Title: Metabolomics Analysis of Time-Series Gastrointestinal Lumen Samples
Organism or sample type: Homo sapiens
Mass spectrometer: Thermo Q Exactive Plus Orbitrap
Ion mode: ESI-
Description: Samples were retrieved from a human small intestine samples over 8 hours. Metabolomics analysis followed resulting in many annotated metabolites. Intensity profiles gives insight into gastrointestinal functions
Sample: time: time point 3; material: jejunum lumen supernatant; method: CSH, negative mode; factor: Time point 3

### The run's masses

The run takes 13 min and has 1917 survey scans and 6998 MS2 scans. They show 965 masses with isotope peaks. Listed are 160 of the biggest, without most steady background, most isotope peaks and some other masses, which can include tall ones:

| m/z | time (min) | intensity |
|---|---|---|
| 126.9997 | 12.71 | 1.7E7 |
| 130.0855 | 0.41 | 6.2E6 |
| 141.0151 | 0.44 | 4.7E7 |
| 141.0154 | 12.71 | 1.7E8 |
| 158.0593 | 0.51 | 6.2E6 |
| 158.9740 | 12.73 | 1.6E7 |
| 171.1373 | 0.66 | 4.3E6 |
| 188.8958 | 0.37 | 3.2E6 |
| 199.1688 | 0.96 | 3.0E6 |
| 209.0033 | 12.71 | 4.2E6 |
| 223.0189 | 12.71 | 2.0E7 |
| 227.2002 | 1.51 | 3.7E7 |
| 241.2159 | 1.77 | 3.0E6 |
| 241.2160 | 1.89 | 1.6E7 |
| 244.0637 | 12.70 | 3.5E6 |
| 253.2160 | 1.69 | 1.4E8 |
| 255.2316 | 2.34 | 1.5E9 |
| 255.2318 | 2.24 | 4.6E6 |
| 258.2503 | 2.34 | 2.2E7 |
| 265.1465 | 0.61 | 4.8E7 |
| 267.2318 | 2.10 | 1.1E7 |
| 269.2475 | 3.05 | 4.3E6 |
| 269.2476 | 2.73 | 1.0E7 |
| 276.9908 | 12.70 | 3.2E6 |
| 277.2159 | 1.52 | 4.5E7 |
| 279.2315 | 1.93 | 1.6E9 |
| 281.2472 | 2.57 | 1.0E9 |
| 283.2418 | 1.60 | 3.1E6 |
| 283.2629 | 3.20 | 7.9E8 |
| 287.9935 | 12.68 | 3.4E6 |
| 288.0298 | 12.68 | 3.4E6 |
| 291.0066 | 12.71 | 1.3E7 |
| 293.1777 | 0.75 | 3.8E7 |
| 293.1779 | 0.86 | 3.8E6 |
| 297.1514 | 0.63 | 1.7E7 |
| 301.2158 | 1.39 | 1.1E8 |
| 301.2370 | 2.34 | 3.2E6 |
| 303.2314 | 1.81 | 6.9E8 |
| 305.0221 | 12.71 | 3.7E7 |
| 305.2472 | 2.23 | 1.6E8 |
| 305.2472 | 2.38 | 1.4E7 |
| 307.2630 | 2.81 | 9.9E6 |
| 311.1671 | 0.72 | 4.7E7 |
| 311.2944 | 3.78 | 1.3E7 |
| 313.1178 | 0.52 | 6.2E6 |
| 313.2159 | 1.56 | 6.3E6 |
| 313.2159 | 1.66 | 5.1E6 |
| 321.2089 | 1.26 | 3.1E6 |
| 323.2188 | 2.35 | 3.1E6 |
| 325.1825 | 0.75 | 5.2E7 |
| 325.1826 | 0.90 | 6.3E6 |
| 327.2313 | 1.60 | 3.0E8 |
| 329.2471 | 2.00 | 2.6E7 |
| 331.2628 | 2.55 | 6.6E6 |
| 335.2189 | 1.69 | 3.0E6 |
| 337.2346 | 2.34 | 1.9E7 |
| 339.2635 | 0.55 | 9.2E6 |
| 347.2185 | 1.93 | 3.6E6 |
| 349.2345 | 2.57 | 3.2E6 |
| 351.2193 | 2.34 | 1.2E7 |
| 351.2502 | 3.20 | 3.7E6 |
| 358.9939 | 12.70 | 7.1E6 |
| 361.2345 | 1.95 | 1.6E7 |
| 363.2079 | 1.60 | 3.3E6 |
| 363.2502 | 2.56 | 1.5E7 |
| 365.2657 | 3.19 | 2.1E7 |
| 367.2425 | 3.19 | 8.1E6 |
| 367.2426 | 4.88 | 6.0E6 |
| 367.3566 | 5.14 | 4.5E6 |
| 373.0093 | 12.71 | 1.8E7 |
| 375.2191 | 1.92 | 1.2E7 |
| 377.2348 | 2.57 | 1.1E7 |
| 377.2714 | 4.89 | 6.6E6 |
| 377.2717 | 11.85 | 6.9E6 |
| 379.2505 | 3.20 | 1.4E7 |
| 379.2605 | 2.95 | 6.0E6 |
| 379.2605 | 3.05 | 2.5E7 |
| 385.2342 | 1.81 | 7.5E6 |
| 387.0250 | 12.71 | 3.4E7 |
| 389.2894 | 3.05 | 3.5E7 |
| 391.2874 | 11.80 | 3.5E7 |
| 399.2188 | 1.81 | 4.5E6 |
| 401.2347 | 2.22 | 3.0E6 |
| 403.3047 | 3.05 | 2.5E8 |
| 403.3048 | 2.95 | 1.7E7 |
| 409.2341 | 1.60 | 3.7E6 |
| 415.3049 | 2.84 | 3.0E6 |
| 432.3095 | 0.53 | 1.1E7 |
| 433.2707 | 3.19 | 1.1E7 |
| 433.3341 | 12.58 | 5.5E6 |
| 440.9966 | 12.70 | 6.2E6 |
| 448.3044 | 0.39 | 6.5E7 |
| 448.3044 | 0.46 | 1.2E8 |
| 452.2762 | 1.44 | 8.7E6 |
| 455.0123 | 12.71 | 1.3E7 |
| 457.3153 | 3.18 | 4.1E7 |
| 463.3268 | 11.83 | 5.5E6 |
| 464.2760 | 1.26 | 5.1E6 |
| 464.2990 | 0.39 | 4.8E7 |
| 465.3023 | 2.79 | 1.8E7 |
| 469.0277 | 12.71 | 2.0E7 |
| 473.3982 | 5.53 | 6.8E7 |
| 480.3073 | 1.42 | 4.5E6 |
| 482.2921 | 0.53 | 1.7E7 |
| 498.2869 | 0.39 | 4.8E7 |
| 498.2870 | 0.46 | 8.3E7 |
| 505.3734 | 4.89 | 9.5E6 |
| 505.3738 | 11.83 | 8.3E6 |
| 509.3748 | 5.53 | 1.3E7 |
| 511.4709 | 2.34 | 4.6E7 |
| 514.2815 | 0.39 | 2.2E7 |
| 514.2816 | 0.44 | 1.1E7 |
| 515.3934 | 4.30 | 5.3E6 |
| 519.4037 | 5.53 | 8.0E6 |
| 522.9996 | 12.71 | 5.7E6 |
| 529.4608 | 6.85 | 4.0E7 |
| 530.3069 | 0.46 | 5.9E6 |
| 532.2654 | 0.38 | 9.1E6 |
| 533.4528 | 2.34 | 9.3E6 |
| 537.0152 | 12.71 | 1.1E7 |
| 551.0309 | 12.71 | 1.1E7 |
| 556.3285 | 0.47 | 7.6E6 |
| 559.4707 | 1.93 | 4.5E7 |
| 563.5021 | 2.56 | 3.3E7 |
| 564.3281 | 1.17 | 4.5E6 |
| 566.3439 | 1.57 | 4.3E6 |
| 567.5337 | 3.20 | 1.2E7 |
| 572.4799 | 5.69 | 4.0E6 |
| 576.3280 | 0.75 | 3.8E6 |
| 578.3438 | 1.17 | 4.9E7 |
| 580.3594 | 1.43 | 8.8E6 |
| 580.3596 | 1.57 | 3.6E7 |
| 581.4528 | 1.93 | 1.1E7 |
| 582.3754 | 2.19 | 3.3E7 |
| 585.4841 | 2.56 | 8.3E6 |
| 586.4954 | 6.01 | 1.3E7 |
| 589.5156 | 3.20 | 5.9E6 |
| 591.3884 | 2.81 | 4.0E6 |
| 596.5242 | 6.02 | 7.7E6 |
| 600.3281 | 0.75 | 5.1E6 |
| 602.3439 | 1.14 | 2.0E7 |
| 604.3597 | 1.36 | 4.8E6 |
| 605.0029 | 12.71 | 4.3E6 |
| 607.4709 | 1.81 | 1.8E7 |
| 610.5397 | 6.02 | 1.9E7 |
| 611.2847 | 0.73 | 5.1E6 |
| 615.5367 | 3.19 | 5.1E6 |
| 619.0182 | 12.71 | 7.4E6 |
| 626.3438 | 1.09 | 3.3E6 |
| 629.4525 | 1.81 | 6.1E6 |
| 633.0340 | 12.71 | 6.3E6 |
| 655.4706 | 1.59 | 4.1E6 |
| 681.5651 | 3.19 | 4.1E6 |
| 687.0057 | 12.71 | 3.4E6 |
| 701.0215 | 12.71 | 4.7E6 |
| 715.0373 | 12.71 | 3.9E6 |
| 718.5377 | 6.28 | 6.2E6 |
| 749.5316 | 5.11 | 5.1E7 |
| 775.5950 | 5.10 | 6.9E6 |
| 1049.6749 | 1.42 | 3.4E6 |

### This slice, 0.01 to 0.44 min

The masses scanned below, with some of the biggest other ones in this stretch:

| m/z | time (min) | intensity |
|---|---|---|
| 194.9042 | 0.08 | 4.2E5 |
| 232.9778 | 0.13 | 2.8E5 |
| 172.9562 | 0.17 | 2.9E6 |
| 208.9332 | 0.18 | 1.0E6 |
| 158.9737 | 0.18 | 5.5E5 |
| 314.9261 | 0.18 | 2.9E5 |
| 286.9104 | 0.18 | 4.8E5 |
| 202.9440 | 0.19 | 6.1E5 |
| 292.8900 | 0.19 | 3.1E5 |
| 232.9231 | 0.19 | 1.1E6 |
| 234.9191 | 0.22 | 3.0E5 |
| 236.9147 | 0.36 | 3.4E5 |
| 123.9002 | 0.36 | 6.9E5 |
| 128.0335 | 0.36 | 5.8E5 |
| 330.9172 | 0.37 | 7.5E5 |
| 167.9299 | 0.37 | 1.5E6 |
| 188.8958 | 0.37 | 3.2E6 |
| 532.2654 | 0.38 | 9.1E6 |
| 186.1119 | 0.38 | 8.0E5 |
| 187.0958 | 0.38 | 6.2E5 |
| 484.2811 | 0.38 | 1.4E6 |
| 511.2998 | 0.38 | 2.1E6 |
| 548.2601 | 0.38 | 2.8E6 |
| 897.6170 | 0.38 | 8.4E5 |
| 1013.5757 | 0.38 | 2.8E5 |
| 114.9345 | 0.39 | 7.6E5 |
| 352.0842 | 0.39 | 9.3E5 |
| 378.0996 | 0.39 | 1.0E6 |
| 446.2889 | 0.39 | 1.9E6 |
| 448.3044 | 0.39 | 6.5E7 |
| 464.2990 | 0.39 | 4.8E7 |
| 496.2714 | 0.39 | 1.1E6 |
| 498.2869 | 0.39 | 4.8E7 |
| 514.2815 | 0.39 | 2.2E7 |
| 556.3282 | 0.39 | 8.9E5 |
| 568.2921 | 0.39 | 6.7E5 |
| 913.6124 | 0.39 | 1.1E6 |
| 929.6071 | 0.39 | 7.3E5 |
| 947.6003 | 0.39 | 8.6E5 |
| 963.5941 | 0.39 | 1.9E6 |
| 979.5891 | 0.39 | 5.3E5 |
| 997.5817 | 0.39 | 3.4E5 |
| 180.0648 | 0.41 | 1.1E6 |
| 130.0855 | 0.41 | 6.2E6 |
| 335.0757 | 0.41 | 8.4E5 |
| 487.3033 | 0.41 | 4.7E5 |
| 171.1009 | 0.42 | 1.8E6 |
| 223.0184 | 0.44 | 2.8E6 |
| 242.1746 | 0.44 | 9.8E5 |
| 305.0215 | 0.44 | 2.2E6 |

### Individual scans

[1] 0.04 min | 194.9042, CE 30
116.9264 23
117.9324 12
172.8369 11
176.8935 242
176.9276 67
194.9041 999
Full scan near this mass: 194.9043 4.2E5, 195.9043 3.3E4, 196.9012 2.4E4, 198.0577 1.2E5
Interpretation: Reads as inorganic or metal-containing ion. (p = 0.80)

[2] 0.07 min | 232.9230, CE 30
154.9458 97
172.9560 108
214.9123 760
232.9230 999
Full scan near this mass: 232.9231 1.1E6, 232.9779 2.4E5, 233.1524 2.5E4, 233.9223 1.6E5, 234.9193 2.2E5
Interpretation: Reads as inorganic or metal-containing ion. (p = 0.80)

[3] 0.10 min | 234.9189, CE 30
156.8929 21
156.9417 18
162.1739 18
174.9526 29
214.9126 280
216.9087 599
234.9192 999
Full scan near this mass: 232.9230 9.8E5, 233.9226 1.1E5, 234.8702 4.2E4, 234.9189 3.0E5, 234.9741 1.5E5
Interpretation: Losses from the precursor: H2O to 216.9087, HF to 214.9126.

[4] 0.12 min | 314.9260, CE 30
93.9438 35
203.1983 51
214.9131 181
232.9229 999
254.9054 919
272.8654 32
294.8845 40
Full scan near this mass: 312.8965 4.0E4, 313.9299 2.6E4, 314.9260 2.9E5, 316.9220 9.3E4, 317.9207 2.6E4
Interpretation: Reads as inorganic or metal-containing ion. (p = 0.80)

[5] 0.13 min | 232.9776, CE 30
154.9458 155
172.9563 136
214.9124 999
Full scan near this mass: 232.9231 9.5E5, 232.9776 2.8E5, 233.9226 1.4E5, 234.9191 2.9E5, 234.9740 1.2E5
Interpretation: Reads as inorganic or metal-containing ion. (p = 0.80) The spectrum may be mixed.

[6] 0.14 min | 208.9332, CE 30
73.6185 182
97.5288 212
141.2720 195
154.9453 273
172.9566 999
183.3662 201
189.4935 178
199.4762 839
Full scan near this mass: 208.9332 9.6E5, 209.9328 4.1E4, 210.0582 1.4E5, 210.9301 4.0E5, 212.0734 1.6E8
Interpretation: Composition C7H4Cl3O-; not identified further. A better scan would help confirm this. Some main peaks are unassigned, so the spectrum may be mixed.

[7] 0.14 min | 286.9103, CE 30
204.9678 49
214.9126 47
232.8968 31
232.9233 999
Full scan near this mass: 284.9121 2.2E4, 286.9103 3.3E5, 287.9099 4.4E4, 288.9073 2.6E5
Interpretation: Formula candidates: C10H5BrClO3- 0.46.

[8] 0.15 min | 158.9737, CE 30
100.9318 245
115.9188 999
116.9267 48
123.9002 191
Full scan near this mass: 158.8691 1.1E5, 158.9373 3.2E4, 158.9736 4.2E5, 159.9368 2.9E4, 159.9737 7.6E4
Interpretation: Reads as inorganic or metal-containing ion. (p = 0.80)

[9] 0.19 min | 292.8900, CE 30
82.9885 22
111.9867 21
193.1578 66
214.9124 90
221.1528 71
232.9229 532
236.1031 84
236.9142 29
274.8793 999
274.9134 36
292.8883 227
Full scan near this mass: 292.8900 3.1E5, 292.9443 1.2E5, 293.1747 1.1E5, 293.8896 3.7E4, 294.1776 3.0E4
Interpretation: Reads as inorganic or metal-containing ion. (p = 0.80)

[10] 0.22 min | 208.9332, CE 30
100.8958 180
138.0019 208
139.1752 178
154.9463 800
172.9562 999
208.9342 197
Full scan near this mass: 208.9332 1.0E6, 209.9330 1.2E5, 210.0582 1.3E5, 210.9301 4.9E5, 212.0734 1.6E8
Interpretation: Composition C7H4Cl3O-; not identified further. A better scan would help confirm this.

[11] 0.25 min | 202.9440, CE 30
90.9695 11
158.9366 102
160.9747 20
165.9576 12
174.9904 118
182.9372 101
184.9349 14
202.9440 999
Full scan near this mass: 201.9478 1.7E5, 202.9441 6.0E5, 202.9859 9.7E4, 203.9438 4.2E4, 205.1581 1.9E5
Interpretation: Reads as inorganic or metal-containing ion. (p = 0.80)

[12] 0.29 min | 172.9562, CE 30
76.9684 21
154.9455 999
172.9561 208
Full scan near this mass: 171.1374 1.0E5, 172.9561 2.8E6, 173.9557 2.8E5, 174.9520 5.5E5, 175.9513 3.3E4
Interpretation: Ion formula probably C7H3Cl2O-. Possibly formed in the source. (p = 0.88)

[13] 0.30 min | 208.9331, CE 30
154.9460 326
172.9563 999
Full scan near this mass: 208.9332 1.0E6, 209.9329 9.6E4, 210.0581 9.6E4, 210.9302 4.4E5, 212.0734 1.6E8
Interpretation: Likely formula C7H5Cl3O ([M-H]-, ion C7H4Cl3O-). A better scan would help confirm this. (p = 0.83).
Assigned peaks: 172.9563 = C7H3Cl2O- (HCl lost)

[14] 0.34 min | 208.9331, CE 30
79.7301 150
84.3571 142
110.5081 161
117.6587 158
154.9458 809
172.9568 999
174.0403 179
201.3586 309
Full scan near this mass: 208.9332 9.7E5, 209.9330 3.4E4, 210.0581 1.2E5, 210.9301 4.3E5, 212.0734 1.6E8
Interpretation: Ion formula probably C7H4Cl3O-. A better scan would help confirm this.

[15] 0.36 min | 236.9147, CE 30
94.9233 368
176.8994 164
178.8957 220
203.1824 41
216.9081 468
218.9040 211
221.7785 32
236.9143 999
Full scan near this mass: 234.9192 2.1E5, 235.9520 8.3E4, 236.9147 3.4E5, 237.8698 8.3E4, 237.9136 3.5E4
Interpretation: Reads as inorganic or metal-containing ion. (p = 0.65)

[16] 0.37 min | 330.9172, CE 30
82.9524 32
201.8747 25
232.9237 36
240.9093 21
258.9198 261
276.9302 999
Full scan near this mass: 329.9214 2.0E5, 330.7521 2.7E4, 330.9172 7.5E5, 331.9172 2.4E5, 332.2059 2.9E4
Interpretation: Reads as inorganic or metal-containing ion. (p = 0.80)

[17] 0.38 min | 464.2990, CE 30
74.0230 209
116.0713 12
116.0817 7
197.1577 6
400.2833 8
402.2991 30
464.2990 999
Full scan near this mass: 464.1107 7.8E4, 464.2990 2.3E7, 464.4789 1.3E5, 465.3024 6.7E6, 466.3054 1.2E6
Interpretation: Composition C26H42NO6-; not identified further.

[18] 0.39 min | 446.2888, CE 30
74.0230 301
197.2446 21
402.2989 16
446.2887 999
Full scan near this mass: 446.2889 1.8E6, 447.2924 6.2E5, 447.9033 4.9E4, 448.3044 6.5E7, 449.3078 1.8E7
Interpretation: Likely formula C26H41NO5 ([M-H]-, ion C26H40NO5-).

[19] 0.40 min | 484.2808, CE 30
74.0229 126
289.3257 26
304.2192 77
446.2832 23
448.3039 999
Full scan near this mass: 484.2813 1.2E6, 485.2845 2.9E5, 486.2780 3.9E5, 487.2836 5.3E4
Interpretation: [M+Cl]- of C26H43NO5; probably Glycoursodeoxycholic acid, CC(CCC(=O)NCC(=O)O)C1CCC2C3C(O)CC4CC(O)CCC4(C)C3CCC12C or a near isomer. (p = 0.76).
Assigned peaks: 448.3039 = C26H42NO5- (HCl lost)
Structure candidates for C26H43NO5 [M+Cl]-, most likely first: Glycoursodeoxycholic acid, CC(CCC(=O)NCC(=O)O)C1CCC2C3C(O)CC4CC(O)CCC4(C)C3CCC12C, p=26% | Glycohyodeoxycholic acid, CC(CCC(=O)NCC(=O)O)C1CCC2C3CC(O)C4CC(O)CCC4(C)C3CCC12C, p=9% | glycodeoxycholic acid, CC(CCC(=O)NCC(=O)O)C1CCC2C3CCC4CC(O)CCC4(C)C3CC(O)C12C, p=9% | something else, p=56%

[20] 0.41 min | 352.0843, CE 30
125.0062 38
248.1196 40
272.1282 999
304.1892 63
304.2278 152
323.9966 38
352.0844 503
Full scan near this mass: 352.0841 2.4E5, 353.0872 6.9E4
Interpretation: Likely formula C16H19NO6S ([M-H]-, ion C16H18NO6S-). A better scan would help confirm this. (p = 0.89).
Assigned peaks: 272.1282 = C16H18NO3- (SO3 lost) | 352.0844 = C16H18NO6S- precursor

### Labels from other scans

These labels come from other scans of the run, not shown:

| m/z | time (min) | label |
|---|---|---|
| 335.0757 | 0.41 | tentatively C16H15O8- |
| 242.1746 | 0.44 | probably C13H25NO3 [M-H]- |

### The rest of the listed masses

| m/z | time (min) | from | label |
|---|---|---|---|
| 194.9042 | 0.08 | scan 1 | probably an inorganic or metal-containing ion |
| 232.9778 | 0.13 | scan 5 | probably an inorganic or metal-containing ion |
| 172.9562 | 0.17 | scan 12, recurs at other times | tentatively C7H3Cl2O- (perhaps background, or a peak's tail) |
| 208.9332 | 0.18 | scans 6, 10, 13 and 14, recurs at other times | probably C7H5Cl3O [M-H]- (perhaps background, or a peak's tail) |
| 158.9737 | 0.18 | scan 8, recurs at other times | probably an inorganic or metal-containing ion (perhaps background, or a peak's tail) |
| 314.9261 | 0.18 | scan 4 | probably an inorganic or metal-containing ion |
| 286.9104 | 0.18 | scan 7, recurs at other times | unassigned (perhaps background, or a peak's tail) |
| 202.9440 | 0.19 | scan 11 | probably an inorganic or metal-containing ion |
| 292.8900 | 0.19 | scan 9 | probably an inorganic or metal-containing ion |
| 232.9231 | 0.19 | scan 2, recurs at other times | probably an inorganic or metal-containing ion (perhaps background, or a peak's tail) |
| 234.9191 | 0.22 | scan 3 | unassigned |
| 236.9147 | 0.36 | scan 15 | probably an inorganic or metal-containing ion |
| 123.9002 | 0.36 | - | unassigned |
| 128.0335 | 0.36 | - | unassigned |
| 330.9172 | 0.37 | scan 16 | probably an inorganic or metal-containing ion |
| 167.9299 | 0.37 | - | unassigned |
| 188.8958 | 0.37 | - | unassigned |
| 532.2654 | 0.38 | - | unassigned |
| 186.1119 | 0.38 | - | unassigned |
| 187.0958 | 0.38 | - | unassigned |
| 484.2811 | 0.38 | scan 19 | likely Glycoursodeoxycholic acid or an isomer, C26H43NO5 [M+Cl]- |
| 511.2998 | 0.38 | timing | probably [M+NO3]- of the molecule that gives 484.2811 (likely Glycoursodeoxycholic acid or an isomer) |
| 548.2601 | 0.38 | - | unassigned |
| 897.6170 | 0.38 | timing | probably [2M-H]- of the molecule that gives 484.2811 (likely Glycoursodeoxycholic acid or an isomer) |
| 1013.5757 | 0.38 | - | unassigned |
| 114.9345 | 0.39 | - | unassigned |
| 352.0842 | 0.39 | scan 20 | probably C16H19NO6S [M-H]- |
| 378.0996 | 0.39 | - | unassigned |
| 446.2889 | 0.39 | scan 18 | probably C26H41NO5 [M-H]- |
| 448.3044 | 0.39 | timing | probably [M-H]- of the molecule that gives 484.2811 (likely Glycoursodeoxycholic acid or an isomer) |
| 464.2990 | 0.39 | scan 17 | probably C26H42NO6- |
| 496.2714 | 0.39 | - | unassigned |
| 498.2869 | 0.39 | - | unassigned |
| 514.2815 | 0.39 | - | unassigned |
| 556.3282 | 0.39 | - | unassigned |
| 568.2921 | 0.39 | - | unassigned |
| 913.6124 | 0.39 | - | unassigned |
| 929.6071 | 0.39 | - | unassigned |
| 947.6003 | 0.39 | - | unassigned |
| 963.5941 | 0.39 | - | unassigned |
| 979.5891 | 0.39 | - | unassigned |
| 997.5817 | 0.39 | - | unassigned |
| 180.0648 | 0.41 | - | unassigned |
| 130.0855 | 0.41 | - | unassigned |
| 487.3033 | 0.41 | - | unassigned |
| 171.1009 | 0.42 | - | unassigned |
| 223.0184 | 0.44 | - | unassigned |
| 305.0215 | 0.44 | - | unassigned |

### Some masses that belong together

- At 0.38 min, 4 masses probably come from one molecule, likely Glycoursodeoxycholic acid or an isomer (C26H43NO5): 484.2811 [M+Cl]-, 448.3044 [M-H]-, 511.2998 [M+NO3]- and 897.6170 [2M-H]-.